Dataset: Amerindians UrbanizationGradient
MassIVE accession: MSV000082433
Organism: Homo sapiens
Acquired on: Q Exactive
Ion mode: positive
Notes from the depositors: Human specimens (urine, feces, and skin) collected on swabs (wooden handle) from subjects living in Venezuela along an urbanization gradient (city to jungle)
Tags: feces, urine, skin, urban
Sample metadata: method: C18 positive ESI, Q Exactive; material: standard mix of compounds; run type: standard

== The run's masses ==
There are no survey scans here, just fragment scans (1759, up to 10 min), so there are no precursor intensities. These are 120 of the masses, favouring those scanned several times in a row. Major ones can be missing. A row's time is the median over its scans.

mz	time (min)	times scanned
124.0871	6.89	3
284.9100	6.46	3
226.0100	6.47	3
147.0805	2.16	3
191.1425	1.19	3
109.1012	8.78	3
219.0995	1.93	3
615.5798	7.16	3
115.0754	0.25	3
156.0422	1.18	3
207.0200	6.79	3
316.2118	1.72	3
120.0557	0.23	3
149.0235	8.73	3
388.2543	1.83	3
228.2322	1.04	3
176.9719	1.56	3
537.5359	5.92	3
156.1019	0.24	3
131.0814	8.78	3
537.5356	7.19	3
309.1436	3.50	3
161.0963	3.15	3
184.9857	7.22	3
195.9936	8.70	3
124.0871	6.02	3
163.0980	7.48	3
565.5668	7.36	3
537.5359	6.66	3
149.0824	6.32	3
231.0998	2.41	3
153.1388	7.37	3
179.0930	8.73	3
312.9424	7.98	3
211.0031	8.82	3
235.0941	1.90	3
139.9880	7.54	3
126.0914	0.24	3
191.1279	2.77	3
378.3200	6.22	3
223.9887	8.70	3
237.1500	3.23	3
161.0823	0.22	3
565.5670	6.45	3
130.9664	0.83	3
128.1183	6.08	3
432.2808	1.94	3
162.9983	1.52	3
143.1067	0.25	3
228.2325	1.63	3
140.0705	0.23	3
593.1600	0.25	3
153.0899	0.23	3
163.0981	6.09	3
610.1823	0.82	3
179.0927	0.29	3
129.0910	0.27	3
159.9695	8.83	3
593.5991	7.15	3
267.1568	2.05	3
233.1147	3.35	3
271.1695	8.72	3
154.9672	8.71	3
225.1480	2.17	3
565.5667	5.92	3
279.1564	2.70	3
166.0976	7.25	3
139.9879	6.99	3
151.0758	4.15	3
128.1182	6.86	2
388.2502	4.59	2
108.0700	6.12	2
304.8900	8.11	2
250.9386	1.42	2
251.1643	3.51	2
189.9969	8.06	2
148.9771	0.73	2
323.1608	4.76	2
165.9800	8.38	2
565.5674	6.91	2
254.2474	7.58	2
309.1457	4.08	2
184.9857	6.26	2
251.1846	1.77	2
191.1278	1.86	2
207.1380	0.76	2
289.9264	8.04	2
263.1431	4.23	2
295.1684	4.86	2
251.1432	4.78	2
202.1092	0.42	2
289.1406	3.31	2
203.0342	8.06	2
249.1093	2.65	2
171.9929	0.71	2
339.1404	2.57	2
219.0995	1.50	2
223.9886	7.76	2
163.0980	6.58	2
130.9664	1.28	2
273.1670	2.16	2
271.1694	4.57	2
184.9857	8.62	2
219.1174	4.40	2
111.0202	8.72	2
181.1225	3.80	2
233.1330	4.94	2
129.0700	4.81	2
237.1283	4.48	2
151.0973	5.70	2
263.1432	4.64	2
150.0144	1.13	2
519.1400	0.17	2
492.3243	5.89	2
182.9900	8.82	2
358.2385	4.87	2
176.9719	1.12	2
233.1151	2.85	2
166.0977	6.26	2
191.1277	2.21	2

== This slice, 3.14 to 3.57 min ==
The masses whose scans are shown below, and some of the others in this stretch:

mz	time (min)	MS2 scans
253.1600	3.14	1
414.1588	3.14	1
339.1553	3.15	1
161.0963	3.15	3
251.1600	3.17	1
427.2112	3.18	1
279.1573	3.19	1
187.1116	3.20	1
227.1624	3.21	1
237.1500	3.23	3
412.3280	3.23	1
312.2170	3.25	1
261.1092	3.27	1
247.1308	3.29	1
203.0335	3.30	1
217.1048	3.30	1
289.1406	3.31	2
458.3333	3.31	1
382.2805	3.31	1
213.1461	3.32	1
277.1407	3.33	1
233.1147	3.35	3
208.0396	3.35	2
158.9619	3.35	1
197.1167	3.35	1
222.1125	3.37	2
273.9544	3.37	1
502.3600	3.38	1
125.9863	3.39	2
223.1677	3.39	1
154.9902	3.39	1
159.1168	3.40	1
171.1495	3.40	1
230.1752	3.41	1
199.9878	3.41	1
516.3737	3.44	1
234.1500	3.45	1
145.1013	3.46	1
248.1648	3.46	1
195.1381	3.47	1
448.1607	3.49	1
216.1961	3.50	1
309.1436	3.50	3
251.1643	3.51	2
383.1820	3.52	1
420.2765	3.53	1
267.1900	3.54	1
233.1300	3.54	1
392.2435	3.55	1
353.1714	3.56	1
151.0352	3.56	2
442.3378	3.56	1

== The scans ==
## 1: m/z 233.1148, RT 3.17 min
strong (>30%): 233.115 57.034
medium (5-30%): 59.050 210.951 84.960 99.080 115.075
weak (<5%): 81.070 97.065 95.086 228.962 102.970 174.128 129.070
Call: Reads as inorganic or metal-containing ion. A better scan would help confirm this. Confidence 0.78.

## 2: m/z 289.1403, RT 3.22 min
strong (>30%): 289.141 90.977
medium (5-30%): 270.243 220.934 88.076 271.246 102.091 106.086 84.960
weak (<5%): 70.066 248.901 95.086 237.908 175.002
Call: Fragments with one fitting formula: 106.086 C4H12NO2+, 102.091 C5H12NO+, 95.086 C7H11+, 88.076 C4H10NO+, 70.066 C4H8N+. No formula scored well. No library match.

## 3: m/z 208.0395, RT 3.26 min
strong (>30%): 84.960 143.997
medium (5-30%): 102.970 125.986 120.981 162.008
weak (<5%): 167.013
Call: Probably not a sample metabolite as such: calcium adduct ion, CaC7H10N3O2+. Confidence 0.80.

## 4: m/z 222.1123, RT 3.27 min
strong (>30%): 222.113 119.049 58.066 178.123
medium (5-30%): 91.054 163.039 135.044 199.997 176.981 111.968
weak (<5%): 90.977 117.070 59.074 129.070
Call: Composition C12H16NO3+; not identified further. Confidence 1.00.
Fragment ions:
- 58.066 C3H8N+
- 91.054 C7H7+
- 117.070 C9H9+
- 119.049 C8H7O+
- 129.070 C10H9+
- 135.044 C8H7O2+
- 163.039 C9H7O3+
- 178.123 C11H16NO+
- 222.113 precursor
Ranked candidates for C12H16NO3 [M]+:
- C[N+](C)(C)CC(=O)c1ccc(C(=O)O)cc1 (in silico), p=0.10
- C[N+](C)(C)C(C(=O)O)C(=O)c1ccccc1 (in silico), p=0.10
- none of these, p=0.80

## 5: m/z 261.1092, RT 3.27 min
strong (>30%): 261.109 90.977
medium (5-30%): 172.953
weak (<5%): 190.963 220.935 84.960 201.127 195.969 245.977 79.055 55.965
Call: Reads as inorganic or metal-containing ion. Confidence 0.80.

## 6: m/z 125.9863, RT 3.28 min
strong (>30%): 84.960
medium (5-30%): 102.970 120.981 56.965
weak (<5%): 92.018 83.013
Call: Probably not a sample metabolite as such: calcium adduct ion, CaC3H4NO2+. Confidence 0.65.

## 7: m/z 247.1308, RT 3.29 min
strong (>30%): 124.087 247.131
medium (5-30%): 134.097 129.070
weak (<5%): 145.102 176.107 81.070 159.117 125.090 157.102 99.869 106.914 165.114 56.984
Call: C11H15N6O+; most likely C11H14N6O as [M+H]+. No structure assigned. Confidence 0.78.
Fragment ions:
- 124.087 C6H10N3+
- 247.131 precursor

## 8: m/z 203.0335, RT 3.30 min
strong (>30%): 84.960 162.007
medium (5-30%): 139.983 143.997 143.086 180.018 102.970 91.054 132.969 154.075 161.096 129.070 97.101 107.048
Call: Probably not a sample metabolite as such: calcium adduct ion, CaC5H11N2O4+. Confidence 0.66.

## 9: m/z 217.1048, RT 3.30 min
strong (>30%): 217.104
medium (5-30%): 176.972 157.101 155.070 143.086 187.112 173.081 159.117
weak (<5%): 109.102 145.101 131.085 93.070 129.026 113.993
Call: Fragments with one fitting formula: 159.117 C12H15+, 157.101 C12H13+, 145.101 C11H13+, 143.086 C11H11+, 93.070 C7H9+. No formula scored well. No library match.

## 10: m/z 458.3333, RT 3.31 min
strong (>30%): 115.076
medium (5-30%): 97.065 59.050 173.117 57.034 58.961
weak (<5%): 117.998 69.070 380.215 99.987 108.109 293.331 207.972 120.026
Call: Fragments with one fitting formula: 115.076 C6H11O2+, 97.065 C6H9O+, 59.050 C3H7O+, 57.034 C3H5O+. No formula scored well. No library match.

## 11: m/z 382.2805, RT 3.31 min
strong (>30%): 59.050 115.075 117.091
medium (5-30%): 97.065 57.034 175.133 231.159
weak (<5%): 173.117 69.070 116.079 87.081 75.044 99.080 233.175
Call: C18H40NO7+; most likely C18H36O7 as [M+NH4]+. No structure assigned. Confidence 0.98. Likely class: Organooxygen compounds.
Fragment ions:
- 57.034 C3H5O+
- 59.050 C3H7O+
- 97.065 C6H9O+
- 115.075 C6H11O2+
- 117.091 C6H13O2+
- 173.117 C9H17O3+
- 175.133 C9H19O3+

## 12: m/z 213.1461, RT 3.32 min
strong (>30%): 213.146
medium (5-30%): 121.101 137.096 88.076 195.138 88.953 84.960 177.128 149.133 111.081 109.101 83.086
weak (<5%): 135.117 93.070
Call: Fragments with one fitting formula: 137.096 C9H13O+. No formula scored well. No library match.

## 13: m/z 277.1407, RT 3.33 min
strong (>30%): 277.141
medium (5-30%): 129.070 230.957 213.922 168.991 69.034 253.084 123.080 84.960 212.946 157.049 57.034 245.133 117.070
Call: Composition C14H22NaO4+; not identified further. This ion alone may not settle the call.

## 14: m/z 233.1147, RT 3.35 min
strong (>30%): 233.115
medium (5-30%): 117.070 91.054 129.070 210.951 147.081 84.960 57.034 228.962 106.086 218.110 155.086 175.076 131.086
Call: C12H18NaO3+; most likely C12H18O3 as [M+Na]+. No structure assigned. This ion alone may not settle the call. Confidence 0.84.
Fragment ions:
- 57.034 C3H5O+
- 91.054 C7H7+
- 117.070 C9H9+
- 129.070 C10H9+
- 131.086 C10H11+
- 147.081 C10H11O+
- 155.086 C12H11+
- 233.115 precursor

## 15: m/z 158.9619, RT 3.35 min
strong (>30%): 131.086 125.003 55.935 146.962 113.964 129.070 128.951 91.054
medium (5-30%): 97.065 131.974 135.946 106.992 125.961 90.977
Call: Reads as salt cluster ion. Confidence 0.97.

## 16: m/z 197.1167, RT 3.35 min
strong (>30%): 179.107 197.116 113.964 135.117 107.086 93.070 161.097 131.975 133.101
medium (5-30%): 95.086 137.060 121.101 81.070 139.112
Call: Tentatively Loliolide, CC1(C)CC(O)CC2(C)OC(=O)C=C12 (C11H16O3, [M+H]+). Confidence 0.58.
Fragment ions:
- 81.070 C6H9+
- 93.070 C7H9+
- 95.086 C7H11+
- 107.086 C8H11+
- 121.101 C9H13+
- 133.101 C10H13+
- 135.117 C10H15+
- 137.060 C8H9O2+
- 139.112 C9H15O+
- 161.097 C11H13O+
- 179.107 C11H15O2+
- 197.116 precursor
Ranked candidates for C11H16O3 [M+H]+:
- Loliolide, CC1(C)CC(O)CC2(C)OC(=O)C=C12, p=0.58
- 9-ethyl-9-hydroxy-4-oxatricyclo[5.2.1.02,6]decan-3-one, CCC1(O)CC2CC1C1C(=O)OCC21, p=0.06
- 9-ethyl-8-hydroxy-4-oxatricyclo[5.2.1.02,6]decan-3-one, CCC1C(O)C2CC1C1C(=O)OCC21, p=0.05
- 8-ethyl-9-hydroxy-4-oxatricyclo[5.2.1.02,6]decan-3-one, CCC1C(O)C2CC1C1COC(=O)C21, p=0.05
- 8-hydroxy-5,5-dimethyl-4-oxatricyclo[5.2.1.02,6]decan-3-one, CC1(C)OC(=O)C2C3CC(O)C(C3)C21, p=0.05
- none of these, p=0.21

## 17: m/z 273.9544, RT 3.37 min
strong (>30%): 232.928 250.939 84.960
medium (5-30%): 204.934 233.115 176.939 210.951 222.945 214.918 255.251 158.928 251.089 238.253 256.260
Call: Reads as inorganic or metal-containing ion. Confidence 0.80.

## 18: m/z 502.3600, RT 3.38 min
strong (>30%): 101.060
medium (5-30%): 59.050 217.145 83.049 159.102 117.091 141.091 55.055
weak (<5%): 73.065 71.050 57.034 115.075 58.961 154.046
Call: Tentative composition C23H52NO10+. Confidence 0.72.
Fragment ions:
- 55.055 C4H7+
- 59.050 C3H7O+
- 73.065 C4H9O+
- 83.049 C5H7O+
- 101.060 C5H9O2+
- 117.091 C6H13O2+
- 141.091 C8H13O2+
- 159.102 C8H15O3+
- 217.145 C11H21O4+

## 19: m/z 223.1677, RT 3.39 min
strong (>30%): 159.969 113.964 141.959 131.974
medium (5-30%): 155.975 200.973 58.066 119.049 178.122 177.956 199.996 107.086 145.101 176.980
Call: Fragments with one fitting formula: 107.086 C8H11+, 58.066 C3H8N+. No formula scored well. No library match.

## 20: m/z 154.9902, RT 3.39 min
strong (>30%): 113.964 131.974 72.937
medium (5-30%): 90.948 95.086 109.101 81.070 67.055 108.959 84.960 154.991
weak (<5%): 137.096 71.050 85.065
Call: Reads as inorganic or metal-containing ion. Confidence 0.80.

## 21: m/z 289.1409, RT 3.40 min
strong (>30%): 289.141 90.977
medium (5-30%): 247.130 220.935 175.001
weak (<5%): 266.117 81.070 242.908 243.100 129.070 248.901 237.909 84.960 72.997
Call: Tentative composition C15H22NaO4+. This ion alone may not settle the call.

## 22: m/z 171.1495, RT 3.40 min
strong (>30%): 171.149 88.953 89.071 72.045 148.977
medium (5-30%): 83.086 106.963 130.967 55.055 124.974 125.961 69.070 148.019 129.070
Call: Composition C9H19N2O+; not identified further. Confidence 0.96.
Fragment ions:
- 55.055 C4H7+
- 69.070 C5H9+
- 72.045 C3H6NO+
- 83.086 C6H11+
- 89.071 C3H9N2O+
- 171.149 precursor
Ranked candidates for C9H18N2O [M+H]+:
- 3-Cyclohexyl-1,1-dimethylurea, CN(C)C(=O)NC1CCCCC1, p=0.37
- none of these, p=0.63

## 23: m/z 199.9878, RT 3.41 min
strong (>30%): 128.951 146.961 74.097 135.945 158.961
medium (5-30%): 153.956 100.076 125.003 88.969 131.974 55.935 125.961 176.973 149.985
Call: Reads as inorganic or metal-containing ion. Confidence 0.80.

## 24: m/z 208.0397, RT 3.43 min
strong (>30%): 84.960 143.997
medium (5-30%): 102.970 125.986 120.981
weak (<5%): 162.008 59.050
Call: Probably not a sample metabolite as such: calcium adduct ion, CaC7H10N3O2+. Confidence 0.80.

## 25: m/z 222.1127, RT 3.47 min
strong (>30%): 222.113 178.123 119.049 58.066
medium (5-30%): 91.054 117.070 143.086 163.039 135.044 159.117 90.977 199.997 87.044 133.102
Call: Composition C12H16NO3+; not identified further. Confidence 1.00.
Fragment ions:
- 58.066 C3H8N+
- 87.044 C4H7O2+
- 91.054 C7H7+
- 117.070 C9H9+
- 119.049 C8H7O+
- 133.102 C10H13+
- 135.044 C8H7O2+
- 143.086 C11H11+
- 163.039 C9H7O3+
- 178.123 C11H16NO+
- 222.113 precursor
Ranked candidates for C12H16NO3 [M]+:
- C[N+](C)(C)CC(=O)c1ccc(C(=O)O)cc1 (in silico), p=0.10
- C[N+](C)(C)C(C(=O)O)C(=O)c1ccccc1 (in silico), p=0.10
- none of these, p=0.80

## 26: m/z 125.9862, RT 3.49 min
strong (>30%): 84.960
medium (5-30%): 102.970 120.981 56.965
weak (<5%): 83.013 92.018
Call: Probably not a sample metabolite as such: calcium adduct ion, CaC3H4NO2+. Confidence 0.65.

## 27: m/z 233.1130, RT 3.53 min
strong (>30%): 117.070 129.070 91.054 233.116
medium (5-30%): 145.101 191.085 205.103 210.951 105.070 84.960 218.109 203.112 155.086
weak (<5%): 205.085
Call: Tentative composition C9H17N2O5+. The call may need more than this one scan.

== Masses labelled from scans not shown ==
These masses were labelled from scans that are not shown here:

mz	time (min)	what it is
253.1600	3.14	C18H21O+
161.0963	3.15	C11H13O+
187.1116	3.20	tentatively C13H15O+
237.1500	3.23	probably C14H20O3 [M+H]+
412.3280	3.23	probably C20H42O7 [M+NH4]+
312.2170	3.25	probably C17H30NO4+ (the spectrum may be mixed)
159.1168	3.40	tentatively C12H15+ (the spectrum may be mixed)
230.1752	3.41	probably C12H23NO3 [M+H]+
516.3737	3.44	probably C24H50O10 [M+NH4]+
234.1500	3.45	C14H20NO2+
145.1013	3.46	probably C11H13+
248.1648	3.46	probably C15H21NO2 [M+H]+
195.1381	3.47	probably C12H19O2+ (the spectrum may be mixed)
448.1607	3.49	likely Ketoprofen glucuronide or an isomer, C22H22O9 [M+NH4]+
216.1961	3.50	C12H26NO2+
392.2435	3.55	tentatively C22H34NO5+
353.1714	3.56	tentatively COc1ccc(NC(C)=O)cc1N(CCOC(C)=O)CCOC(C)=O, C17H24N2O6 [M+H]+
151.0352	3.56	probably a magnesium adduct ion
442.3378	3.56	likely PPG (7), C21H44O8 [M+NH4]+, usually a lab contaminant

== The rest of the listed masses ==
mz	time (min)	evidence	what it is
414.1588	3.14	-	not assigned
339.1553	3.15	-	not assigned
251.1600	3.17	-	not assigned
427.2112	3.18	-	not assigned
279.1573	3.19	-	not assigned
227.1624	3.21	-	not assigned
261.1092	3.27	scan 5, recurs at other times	probably an inorganic or metal-containing ion (perhaps background, or a peak's tail)
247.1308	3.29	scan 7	probably C11H14N6O [M+H]+
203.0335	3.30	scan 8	probably a calcium adduct ion
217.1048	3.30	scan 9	not assigned
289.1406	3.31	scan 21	tentatively C15H22NaO4+
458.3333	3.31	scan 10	not assigned
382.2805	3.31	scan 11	probably C18H36O7 [M+NH4]+
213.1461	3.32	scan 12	not assigned
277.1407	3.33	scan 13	probably C14H22NaO4+
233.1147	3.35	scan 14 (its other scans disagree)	probably C12H18O3 [M+Na]+
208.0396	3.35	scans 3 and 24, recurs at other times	probably a calcium adduct ion (perhaps background, or a peak's tail)
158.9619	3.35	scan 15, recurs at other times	probably a salt cluster ion (perhaps background, or a peak's tail)
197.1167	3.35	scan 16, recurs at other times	tentatively Loliolide, C11H16O3 [M+H]+ (perhaps background, or a peak's tail)
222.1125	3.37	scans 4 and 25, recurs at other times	C12H16NO3+ (perhaps background, or a peak's tail)
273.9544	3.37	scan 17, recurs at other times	probably an inorganic or metal-containing ion (perhaps background, or a peak's tail)
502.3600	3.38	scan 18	tentatively C23H52NO10+
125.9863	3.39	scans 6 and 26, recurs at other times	probably a calcium adduct ion (perhaps background, or a peak's tail)
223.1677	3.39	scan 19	not assigned
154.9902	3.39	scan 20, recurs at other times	probably an inorganic or metal-containing ion (perhaps background, or a peak's tail)
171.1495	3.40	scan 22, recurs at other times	C9H19N2O+ (perhaps background, or a peak's tail)
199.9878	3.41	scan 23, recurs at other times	probably an inorganic or metal-containing ion (perhaps background, or a peak's tail)
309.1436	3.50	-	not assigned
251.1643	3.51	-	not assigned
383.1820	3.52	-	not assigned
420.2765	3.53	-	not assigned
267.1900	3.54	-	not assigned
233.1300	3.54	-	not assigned